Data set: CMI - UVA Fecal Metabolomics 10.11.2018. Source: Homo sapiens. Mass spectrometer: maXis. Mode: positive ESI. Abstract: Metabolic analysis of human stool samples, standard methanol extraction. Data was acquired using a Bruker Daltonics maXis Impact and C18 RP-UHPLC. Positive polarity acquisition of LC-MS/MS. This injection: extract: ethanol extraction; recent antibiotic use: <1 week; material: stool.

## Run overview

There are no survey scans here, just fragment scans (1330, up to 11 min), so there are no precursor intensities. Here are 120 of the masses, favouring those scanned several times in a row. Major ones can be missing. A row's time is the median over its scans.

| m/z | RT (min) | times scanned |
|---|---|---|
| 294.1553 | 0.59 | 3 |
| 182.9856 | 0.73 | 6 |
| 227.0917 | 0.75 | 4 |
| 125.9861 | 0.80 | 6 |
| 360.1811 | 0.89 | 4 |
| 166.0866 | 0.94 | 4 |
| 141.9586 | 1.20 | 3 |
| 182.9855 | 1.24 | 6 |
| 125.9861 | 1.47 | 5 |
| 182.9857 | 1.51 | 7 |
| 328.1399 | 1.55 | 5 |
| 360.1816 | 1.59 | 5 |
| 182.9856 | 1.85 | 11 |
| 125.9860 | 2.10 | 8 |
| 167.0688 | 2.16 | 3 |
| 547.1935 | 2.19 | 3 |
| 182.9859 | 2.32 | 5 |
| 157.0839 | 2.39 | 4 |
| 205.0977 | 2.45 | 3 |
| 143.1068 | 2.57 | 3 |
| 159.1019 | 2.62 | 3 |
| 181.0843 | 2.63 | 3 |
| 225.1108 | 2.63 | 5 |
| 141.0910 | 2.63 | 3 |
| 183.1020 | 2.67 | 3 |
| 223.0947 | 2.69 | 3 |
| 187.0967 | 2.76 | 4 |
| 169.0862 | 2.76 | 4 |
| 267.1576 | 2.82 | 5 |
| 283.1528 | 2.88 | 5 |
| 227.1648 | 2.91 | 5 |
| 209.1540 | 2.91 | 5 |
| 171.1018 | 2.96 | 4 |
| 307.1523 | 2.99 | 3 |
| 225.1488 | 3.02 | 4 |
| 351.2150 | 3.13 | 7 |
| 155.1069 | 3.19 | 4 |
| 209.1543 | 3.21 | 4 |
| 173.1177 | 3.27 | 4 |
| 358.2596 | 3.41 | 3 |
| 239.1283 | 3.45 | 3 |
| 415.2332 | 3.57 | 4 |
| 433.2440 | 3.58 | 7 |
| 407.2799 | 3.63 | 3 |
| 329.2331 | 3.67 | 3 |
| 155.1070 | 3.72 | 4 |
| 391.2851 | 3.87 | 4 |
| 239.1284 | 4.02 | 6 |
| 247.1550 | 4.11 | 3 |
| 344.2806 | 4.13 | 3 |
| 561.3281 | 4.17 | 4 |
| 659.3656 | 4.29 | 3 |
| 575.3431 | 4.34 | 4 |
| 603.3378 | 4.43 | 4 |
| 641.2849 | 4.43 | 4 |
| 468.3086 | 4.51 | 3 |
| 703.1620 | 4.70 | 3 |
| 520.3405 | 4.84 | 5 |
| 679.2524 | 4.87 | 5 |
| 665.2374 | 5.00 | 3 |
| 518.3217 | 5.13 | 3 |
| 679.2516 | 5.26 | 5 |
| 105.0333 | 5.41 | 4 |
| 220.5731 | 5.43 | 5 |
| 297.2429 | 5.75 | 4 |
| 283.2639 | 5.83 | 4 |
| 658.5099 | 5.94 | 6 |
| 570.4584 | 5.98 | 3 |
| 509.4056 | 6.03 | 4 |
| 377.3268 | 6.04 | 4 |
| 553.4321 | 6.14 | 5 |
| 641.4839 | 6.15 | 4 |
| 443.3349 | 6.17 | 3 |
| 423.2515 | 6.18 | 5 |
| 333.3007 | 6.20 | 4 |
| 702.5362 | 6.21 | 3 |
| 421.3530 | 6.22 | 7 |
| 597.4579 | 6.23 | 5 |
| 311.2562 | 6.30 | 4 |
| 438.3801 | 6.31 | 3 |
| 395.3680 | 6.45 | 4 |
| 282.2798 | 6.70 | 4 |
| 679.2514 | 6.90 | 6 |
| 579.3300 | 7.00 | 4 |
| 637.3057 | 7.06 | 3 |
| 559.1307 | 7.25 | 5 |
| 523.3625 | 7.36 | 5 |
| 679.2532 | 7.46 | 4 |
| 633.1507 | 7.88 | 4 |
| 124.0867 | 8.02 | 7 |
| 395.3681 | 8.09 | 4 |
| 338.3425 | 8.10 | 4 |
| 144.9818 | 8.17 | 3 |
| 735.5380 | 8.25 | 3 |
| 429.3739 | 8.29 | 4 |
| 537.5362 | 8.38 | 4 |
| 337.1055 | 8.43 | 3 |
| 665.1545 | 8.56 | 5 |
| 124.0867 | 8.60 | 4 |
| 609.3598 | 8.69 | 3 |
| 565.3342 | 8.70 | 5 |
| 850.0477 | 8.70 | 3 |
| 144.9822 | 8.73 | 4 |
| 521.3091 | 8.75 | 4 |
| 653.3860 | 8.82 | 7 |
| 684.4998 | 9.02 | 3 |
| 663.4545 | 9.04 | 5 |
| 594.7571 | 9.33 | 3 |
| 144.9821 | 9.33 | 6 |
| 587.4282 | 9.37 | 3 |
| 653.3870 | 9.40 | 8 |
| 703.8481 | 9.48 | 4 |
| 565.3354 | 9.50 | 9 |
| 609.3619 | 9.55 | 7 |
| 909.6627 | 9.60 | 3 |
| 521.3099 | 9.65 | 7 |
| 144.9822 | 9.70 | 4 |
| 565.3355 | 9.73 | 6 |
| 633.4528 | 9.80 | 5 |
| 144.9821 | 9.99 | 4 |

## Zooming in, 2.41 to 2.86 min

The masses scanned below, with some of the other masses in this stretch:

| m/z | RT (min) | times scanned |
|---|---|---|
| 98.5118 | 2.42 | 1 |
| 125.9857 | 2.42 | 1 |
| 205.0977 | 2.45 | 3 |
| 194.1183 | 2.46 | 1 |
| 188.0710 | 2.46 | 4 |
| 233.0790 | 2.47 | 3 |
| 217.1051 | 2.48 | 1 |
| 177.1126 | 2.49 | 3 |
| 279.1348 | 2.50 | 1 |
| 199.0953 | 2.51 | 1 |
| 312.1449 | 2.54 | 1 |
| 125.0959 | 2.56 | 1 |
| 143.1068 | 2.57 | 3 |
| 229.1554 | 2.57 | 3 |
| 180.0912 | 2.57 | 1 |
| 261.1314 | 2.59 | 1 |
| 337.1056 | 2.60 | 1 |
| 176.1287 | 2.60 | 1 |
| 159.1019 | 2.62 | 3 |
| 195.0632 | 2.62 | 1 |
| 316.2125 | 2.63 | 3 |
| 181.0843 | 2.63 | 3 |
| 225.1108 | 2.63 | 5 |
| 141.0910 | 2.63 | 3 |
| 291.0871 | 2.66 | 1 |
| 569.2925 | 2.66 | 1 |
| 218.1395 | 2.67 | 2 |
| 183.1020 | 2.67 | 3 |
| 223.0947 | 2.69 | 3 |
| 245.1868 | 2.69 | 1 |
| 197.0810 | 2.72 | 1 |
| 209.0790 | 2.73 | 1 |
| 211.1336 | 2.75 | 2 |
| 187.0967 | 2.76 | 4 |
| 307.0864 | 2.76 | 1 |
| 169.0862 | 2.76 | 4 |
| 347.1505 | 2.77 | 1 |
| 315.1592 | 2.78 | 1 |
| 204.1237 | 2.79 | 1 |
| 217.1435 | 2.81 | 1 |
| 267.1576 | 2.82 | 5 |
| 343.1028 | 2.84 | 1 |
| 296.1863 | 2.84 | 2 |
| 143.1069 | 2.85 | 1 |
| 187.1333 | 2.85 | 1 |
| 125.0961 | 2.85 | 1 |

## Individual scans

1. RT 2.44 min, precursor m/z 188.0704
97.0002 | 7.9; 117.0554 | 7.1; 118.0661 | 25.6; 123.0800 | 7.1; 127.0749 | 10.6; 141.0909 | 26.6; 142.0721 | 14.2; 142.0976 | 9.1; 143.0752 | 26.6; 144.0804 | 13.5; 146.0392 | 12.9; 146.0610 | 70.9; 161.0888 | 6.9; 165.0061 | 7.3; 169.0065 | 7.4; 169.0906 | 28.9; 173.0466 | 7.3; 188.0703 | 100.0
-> Assigned product ions: 146.0610 C9H8NO+, 118.0661 C8H8N+. Tentative composition C11H10NO2+.

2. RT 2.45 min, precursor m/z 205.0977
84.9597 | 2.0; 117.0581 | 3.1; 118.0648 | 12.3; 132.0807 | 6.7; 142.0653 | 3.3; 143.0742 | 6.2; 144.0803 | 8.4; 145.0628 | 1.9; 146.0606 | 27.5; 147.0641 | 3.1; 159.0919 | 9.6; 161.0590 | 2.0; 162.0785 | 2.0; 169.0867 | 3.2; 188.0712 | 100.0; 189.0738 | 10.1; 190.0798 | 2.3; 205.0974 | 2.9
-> [M+H]+ of C11H12N2O2. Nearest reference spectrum Tryptophan, c1ccc2[nH]cc(CC(N)C(=O)O)c2c1; the fit is partial, so an isomer is as likely. The spectrum does not separate it from O=C(O)CNCc1c[nH]c2ccccc12. (Organoheterocyclic compounds > Indoles and derivatives)

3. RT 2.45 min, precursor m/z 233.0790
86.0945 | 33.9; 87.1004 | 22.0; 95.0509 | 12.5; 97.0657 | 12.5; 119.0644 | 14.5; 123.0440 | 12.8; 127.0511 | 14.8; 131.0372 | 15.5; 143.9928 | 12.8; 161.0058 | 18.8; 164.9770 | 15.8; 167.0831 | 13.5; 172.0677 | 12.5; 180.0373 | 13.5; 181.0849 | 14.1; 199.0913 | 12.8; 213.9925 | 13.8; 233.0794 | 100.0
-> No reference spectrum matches. No confident formula. Mass differences fit H2S to 199.0913. Small ions: 97.0657 C6H9O+.

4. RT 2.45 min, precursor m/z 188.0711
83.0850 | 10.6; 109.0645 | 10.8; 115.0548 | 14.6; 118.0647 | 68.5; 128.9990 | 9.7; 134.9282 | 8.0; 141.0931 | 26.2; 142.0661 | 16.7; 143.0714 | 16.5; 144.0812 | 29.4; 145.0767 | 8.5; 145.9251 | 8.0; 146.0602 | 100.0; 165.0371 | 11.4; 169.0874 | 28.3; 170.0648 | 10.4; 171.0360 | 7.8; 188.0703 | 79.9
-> Elutes with scan 2, and the two masses fit one molecule, C11H12N2O2, as [M+H]+ there and [M+H-NH3]+ here. So this ion is probably C11H10NO2+.

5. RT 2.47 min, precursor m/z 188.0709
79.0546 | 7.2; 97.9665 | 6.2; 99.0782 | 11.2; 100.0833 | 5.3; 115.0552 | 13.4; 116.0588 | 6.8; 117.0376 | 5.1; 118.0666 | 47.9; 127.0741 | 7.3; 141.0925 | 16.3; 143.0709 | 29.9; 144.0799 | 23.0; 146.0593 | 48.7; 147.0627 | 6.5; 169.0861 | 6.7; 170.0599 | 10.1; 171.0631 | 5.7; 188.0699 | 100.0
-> Appears at about the same time as scan 2, and together they fit one molecule, C11H12N2O2, as [M+H]+ there and [M+H-NH3]+ here. So this ion is probably C11H10NO2+.

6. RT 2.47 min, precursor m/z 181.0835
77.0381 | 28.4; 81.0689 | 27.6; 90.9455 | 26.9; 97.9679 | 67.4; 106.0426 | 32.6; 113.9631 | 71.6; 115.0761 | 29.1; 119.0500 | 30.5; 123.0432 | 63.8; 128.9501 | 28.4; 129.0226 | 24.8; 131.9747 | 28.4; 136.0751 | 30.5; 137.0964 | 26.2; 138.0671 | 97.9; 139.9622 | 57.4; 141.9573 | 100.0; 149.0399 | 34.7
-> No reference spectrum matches. No confident formula. Small ions: 115.0761 C6H11O2+, 77.0381 C6H5+.

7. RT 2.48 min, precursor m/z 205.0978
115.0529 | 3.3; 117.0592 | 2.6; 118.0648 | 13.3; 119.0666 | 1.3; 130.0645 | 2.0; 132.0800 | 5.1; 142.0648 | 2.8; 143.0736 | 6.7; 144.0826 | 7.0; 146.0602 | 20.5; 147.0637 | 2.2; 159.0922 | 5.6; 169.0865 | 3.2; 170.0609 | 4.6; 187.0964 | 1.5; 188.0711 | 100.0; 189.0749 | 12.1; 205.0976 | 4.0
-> Assigned product ions: 188.0711 C11H10NO2+, 146.0602 C9H8NO+, 118.0648 C8H8N+. [M+H]+ of Tryptophan (C11H12N2O2); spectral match. c1cccc2[nH]cc(CC(N)C(=O)O)c12 Could also be O=C(O)CNCc1c[nH]c2ccccc12. Compound class: Organoheterocyclic compounds / Indoles and derivatives.

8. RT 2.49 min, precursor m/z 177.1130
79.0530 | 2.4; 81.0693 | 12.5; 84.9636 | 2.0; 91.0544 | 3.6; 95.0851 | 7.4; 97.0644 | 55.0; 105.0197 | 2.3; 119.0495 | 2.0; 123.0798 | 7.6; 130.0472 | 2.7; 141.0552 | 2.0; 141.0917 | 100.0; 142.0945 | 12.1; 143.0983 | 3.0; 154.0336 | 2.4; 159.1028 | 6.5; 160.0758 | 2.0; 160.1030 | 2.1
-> Assigned ions: 141.0917 C8H13O2+, 97.0644 C6H9O+. Ion C8H17O4+, likely [M+H]+ of C8H16O4; structure open. Estimated probability 0.96.
Chance of each structure for C8H16O4 [M+H]+: 8% CC(O)C1(O)CCC(O)OC1C (in silico); 4% 2,3-Dihydropyrenophorolic acid, CC(O)CCC(O)CCC(=O)O; 88% not listed

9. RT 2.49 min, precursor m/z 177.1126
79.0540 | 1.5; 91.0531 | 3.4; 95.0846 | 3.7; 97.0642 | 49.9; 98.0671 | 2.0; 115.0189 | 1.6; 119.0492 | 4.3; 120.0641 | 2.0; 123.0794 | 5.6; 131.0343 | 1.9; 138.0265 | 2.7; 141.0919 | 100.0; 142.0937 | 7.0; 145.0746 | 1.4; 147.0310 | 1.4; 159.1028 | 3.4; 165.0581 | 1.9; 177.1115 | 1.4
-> Fragment formulas: 141.0919 C8H13O2+, 123.0794 C8H11O+, 97.0642 C6H9O+. Ion C8H17O4+, likely [M+H]+ of C8H16O4; structure open. Estimated probability 0.97.
Chance of each structure for C8H16O4 [M+H]+: 8% CC(O)C1(O)CCC(O)OC1C (in silico); 4% 2,3-Dihydropyrenophorolic acid, CC(O)CCC(O)CCC(=O)O; 88% not listed

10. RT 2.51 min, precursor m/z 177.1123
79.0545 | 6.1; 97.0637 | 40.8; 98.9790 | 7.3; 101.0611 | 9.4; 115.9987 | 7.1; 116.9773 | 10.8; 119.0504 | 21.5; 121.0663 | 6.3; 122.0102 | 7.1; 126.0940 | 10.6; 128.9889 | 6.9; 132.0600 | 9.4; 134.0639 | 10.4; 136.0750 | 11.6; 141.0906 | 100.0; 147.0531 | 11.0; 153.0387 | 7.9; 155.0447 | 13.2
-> Fragments: 141.0906 C8H13O2+, 97.0637 C6H9O+, 79.0545 C6H7+. Ion C8H17O4+, likely [M+H]+ of C8H16O4; structure open. Estimated probability 0.84.

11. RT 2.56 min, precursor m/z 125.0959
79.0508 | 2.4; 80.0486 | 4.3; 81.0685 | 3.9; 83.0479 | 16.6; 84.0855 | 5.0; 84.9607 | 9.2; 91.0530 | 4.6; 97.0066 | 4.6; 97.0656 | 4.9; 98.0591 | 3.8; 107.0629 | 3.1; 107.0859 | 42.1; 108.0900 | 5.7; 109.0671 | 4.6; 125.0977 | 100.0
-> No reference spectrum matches. No confident formula. Mass differences fit H2O to 107.0859, C3H6 to 83.0479. Small ions: 107.0859 C8H11+, 97.0656 C6H9O+.

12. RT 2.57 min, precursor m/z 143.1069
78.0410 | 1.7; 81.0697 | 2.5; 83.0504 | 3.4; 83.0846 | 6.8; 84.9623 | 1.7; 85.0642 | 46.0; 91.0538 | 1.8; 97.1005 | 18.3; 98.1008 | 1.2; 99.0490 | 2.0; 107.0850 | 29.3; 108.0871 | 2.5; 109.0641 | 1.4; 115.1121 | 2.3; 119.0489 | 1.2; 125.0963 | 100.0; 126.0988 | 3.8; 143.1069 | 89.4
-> Fragment formulas: 125.0963 C8H13O+, 85.0642 C5H9O+. The ion is C8H15O2+. Estimated probability 1.00. Class: Lactones.

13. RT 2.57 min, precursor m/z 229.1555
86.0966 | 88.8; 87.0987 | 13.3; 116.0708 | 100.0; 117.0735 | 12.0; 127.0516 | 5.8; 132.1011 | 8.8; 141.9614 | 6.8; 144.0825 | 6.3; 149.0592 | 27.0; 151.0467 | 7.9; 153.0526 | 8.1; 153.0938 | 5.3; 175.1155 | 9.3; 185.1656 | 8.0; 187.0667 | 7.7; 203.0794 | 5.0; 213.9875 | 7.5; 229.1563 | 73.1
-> Fragments: 185.1656 C10H21N2O+, 132.1011 C6H14NO2+, 116.0708 C5H10NO2+, 86.0966 C5H12N+. Ion C11H21N2O3+, likely [M+H]+ of C11H20N2O3; structure open. Estimated probability 0.93. Class: Carboxylic acids and derivatives.
Chance of each structure for C11H20N2O3 [M+H]+: 10% H-Ile-Pro-OH, CCC(C)C(N)C(=O)N1CCCC1C(=O)O; 8% Leucylproline, CC(C)CC(N)C(=O)N1CCCC1C(=O)O; 82% not listed

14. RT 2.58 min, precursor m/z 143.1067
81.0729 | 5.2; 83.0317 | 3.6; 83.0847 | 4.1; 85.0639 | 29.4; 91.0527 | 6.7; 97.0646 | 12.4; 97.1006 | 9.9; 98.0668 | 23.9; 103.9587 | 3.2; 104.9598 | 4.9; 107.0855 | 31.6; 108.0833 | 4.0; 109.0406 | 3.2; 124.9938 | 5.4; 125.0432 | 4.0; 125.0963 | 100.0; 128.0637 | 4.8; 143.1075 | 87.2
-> Ion C8H15O2+, likely [M+H]+ of C8H14O2; structure open. A better scan would help confirm this. Estimated probability 0.74.

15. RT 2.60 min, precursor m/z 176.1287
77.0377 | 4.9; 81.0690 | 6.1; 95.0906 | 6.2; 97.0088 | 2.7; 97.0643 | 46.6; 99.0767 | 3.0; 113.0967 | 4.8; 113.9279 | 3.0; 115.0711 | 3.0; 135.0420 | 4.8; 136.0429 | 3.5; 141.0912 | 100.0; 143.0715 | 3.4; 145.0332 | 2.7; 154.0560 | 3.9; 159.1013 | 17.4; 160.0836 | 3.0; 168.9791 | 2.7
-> Assigned product ions: 141.0912 C8H13O2+, 97.0643 C6H9O+. Ion C8H18NO3+, likely [M+NH4]+ of C8H14O3; structure open. Estimated probability 0.91.

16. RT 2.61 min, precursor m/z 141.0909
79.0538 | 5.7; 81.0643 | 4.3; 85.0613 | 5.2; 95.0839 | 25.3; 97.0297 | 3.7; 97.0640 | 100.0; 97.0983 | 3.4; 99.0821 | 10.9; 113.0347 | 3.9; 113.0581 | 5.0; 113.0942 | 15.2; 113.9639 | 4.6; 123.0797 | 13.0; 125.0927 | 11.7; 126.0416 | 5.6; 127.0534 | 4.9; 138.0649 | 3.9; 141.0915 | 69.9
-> The ion is C8H13O2+. A better scan would help confirm this. Estimated probability 0.97.

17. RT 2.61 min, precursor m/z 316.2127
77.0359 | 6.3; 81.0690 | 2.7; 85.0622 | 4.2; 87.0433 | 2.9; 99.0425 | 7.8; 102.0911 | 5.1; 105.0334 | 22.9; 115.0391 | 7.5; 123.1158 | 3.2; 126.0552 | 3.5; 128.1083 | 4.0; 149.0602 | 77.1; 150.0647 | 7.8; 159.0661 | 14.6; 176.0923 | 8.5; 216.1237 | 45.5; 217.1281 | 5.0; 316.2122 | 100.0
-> Assigned ions: 216.1237 C10H18NO4+, 159.0661 C7H11O4+, 149.0602 C9H9O2+, 105.0334 C7H5O+. Tentatively COC(=O)CCC(=O)OCCN1C(C)(C)CC(O)CC1(C)C or a related isomer (C16H29NO5, [M+H]+). Estimated probability 0.52.
Chance of each structure for C16H29NO5 [M+H]+: 41% COC(=O)CCC(=O)OCCN1C(C)(C)CC(O)CC1(C)C; 7% C=C(CC(=O)OC)OOCCN1C(C)(C)CC(O)CC1(C)C; 5% COC(=O)CCC(=O)OCCN1C(C)(C)CCC(O)C1(C)C; 47% not listed

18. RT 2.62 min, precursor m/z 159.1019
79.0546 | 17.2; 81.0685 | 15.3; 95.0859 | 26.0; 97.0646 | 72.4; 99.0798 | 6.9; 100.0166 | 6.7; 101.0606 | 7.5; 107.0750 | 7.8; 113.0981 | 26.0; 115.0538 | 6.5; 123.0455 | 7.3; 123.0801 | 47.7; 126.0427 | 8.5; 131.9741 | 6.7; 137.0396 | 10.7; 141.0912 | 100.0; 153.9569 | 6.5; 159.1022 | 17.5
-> Appears at about the same time as scan 15, and the two masses fit one molecule, C8H14O3, as [M+NH4]+ there and [M+H]+ here. So this ion is probably C8H15O3+.
Chance of each structure for C8H14O3 [M+H]+: 10% 7-keto-n-caprylic acid, CC(=O)CCCCCC(=O)O; 90% not listed

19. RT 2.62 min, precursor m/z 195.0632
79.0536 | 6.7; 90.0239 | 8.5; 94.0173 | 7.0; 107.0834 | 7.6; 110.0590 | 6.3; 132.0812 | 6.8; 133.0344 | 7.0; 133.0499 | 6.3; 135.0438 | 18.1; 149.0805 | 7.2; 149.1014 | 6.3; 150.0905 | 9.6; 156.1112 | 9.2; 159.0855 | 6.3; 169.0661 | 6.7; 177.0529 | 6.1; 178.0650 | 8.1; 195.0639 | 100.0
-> Fragments: 135.0438 C8H7O2+, 133.0499 C5H9O4+, 79.0536 C6H7+. Tentative composition C8H12NaO4+.

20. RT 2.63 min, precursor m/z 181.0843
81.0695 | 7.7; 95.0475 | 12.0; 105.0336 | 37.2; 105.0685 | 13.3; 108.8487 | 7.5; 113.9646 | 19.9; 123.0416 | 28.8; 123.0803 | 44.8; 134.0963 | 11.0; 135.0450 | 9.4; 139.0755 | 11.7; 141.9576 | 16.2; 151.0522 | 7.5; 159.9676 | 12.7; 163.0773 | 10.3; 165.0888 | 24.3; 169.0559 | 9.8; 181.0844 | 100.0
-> Appears at about the same time as scan 15, and the two masses fit one molecule, C8H14O3, as [M+NH4]+ there and [M+Na]+ here. That would make the ion C8H14NaO3+.

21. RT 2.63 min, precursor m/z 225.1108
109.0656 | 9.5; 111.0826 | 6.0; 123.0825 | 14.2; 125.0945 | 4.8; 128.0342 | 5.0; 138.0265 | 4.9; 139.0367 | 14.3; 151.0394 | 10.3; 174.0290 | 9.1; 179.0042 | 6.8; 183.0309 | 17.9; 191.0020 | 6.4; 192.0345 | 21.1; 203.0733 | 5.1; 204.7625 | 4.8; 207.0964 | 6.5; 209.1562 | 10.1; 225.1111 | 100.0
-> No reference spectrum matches. No confident formula.

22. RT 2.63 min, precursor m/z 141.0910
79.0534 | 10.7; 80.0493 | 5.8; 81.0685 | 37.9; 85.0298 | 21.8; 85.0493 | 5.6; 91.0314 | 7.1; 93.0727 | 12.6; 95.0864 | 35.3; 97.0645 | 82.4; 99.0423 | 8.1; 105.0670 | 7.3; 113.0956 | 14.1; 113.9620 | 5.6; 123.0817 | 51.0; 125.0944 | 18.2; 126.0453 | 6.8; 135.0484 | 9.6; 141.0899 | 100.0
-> The ion is C8H13O2+. A better scan would help confirm this. Estimated probability 0.97.

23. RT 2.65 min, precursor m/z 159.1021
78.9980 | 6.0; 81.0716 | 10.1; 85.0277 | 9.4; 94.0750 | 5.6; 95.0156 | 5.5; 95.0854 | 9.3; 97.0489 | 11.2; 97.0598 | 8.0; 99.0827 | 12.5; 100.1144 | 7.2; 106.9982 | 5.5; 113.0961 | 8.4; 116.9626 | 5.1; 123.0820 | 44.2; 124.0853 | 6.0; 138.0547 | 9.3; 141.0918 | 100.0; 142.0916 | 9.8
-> Appears at about the same time as scan 15, and together they fit one molecule, C8H14O3, as [M+NH4]+ there and [M+H]+ here. The ion is then C8H15O3+.

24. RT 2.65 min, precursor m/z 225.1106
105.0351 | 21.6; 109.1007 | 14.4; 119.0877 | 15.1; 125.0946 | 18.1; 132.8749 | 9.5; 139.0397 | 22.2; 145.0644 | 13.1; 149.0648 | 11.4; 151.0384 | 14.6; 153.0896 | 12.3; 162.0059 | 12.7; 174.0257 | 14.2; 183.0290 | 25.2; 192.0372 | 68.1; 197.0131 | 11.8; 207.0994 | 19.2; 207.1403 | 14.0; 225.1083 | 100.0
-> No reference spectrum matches. No confident formula. Mass differences fit H2O to 207.0994.

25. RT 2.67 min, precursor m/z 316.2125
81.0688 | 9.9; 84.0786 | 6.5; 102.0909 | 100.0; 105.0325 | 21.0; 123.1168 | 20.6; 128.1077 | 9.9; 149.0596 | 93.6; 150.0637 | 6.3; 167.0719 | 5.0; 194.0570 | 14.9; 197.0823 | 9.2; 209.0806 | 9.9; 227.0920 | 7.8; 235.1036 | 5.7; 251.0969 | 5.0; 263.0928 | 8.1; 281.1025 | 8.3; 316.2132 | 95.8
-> Tentative composition C16H30NO5+. A better scan would help confirm this. Estimated probability 0.87.
Chance of each structure: 32% COC(=O)CCC(=O)OCCN1C(C)(C)CC(O)CC1(C)C as [M+H]+; 4% CCCCCC(=O)CCC1C(O)CC(=O)C1CCC(=O)O as [M+NH4]+; 3% C=C(CC(=O)OC)OOCCN1C(C)(C)CC(O)CC1(C)C as [M+H]+; 3% COC(=O)CCC(=O)OCCN1C(C)(C)CCC(O)C1(C)C as [M+H]+; 58% not listed

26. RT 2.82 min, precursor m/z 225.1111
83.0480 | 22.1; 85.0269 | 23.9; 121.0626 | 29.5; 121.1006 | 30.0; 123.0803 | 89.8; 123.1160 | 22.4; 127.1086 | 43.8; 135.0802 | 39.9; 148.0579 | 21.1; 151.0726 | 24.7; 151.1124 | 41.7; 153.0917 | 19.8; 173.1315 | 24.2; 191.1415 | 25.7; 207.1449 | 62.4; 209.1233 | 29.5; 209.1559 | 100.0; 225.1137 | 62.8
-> Tentative composition C12H17O4+. This spectrum alone may not be enough to confirm it. Some main peaks are unassigned, so the spectrum may be mixed.

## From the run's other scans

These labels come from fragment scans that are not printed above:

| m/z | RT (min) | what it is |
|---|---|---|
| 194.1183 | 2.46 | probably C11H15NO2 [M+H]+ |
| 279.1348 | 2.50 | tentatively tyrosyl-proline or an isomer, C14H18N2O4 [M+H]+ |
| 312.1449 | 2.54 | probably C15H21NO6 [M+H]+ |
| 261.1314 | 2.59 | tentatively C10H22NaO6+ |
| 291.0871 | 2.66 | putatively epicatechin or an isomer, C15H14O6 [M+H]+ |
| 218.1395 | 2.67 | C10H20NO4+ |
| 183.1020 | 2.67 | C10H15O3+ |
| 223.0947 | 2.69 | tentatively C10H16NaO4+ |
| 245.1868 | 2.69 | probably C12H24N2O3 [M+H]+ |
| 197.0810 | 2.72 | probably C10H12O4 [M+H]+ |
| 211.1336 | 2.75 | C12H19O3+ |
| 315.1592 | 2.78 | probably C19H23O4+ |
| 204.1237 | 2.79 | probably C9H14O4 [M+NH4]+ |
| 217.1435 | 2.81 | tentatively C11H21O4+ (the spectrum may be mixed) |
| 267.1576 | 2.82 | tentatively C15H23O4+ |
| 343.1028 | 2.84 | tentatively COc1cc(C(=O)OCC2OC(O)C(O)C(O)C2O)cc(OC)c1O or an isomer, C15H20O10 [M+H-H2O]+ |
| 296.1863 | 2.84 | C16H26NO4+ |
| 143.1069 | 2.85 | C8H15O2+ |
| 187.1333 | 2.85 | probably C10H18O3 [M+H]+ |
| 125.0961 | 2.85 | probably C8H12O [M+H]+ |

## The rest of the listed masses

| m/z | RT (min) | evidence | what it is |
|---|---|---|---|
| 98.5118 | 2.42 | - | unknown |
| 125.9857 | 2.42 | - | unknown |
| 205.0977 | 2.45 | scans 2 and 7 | putatively Tryptophan or an isomer, C11H12N2O2 [M+H]+ |
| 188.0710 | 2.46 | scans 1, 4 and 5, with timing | probably [M+H-NH3]+ of the molecule that gives 205.0977 (putatively Tryptophan or an isomer) |
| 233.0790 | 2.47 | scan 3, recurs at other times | unknown (perhaps background, or a peak's tail) |
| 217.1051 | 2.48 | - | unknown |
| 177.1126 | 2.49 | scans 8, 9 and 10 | probably C8H16O4 [M+H]+ |
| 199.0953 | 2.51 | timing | probably [M+Na]+ of the molecule that gives 177.1126 (C8H16O4) |
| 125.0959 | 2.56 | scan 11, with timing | probably [M+H-H2O]+ of the molecule that gives 143.1068 (C8H14O2) |
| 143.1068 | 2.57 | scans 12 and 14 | probably C8H14O2 [M+H]+ |
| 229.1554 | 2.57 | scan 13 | probably C11H20N2O3 [M+H]+ |
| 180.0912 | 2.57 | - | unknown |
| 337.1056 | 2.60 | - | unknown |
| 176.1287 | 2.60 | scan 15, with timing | probably [M+NH4]+ of the molecule that gives 159.1019 (C8H14O3) |
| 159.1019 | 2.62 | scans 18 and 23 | probably C8H14O3 [M+H]+ |
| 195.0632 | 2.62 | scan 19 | tentatively C8H12NaO4+ |
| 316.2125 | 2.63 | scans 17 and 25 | tentatively COC(=O)CCC(=O)OCCN1C(C)(C)CC(O)CC1(C)C or an isomer, C16H29NO5 [M+H]+, usually a lab contaminant |
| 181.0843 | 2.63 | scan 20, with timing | probably [M+Na]+ of the molecule that gives 159.1019 (C8H14O3) |
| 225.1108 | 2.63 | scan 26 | tentatively C12H17O4+ (the spectrum may be mixed) |
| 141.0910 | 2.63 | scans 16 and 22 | probably C8H13O2+ |
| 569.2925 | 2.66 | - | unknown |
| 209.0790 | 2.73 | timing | probably [M+Na]+ of the molecule that gives 204.1237 (C9H14O4) |
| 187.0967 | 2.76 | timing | probably [M+H]+ of the molecule that gives 204.1237 (C9H14O4) |
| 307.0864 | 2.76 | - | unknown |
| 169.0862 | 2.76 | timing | probably [M+H-H2O]+ of the molecule that gives 204.1237 (C9H14O4) |
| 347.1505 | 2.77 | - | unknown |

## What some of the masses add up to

- At 2.45 min, 2 masses probably come from one molecule, putatively Tryptophan or an isomer (C11H12N2O2): 205.0977 [M+H]+ and 188.0710 [M+H-NH3]+.
- At 2.49 min, 2 masses probably come from one molecule, C8H16O4: 177.1126 [M+H]+ and 199.0953 [M+Na]+.
- At 2.57 min, 2 masses probably come from one molecule, C8H14O2: 143.1068 [M+H]+ and 125.0959 [M+H-H2O]+.
- At 2.62 min, 3 masses probably come from one molecule, C8H14O3: 159.1019 [M+H]+, 181.0843 [M+Na]+ and 176.1287 [M+NH4]+.
- At 2.79 min, 4 masses probably come from one molecule, C9H14O4: 204.1237 [M+NH4]+, 187.0967 [M+H]+, 209.0790 [M+Na]+ and 169.0862 [M+H-H2O]+.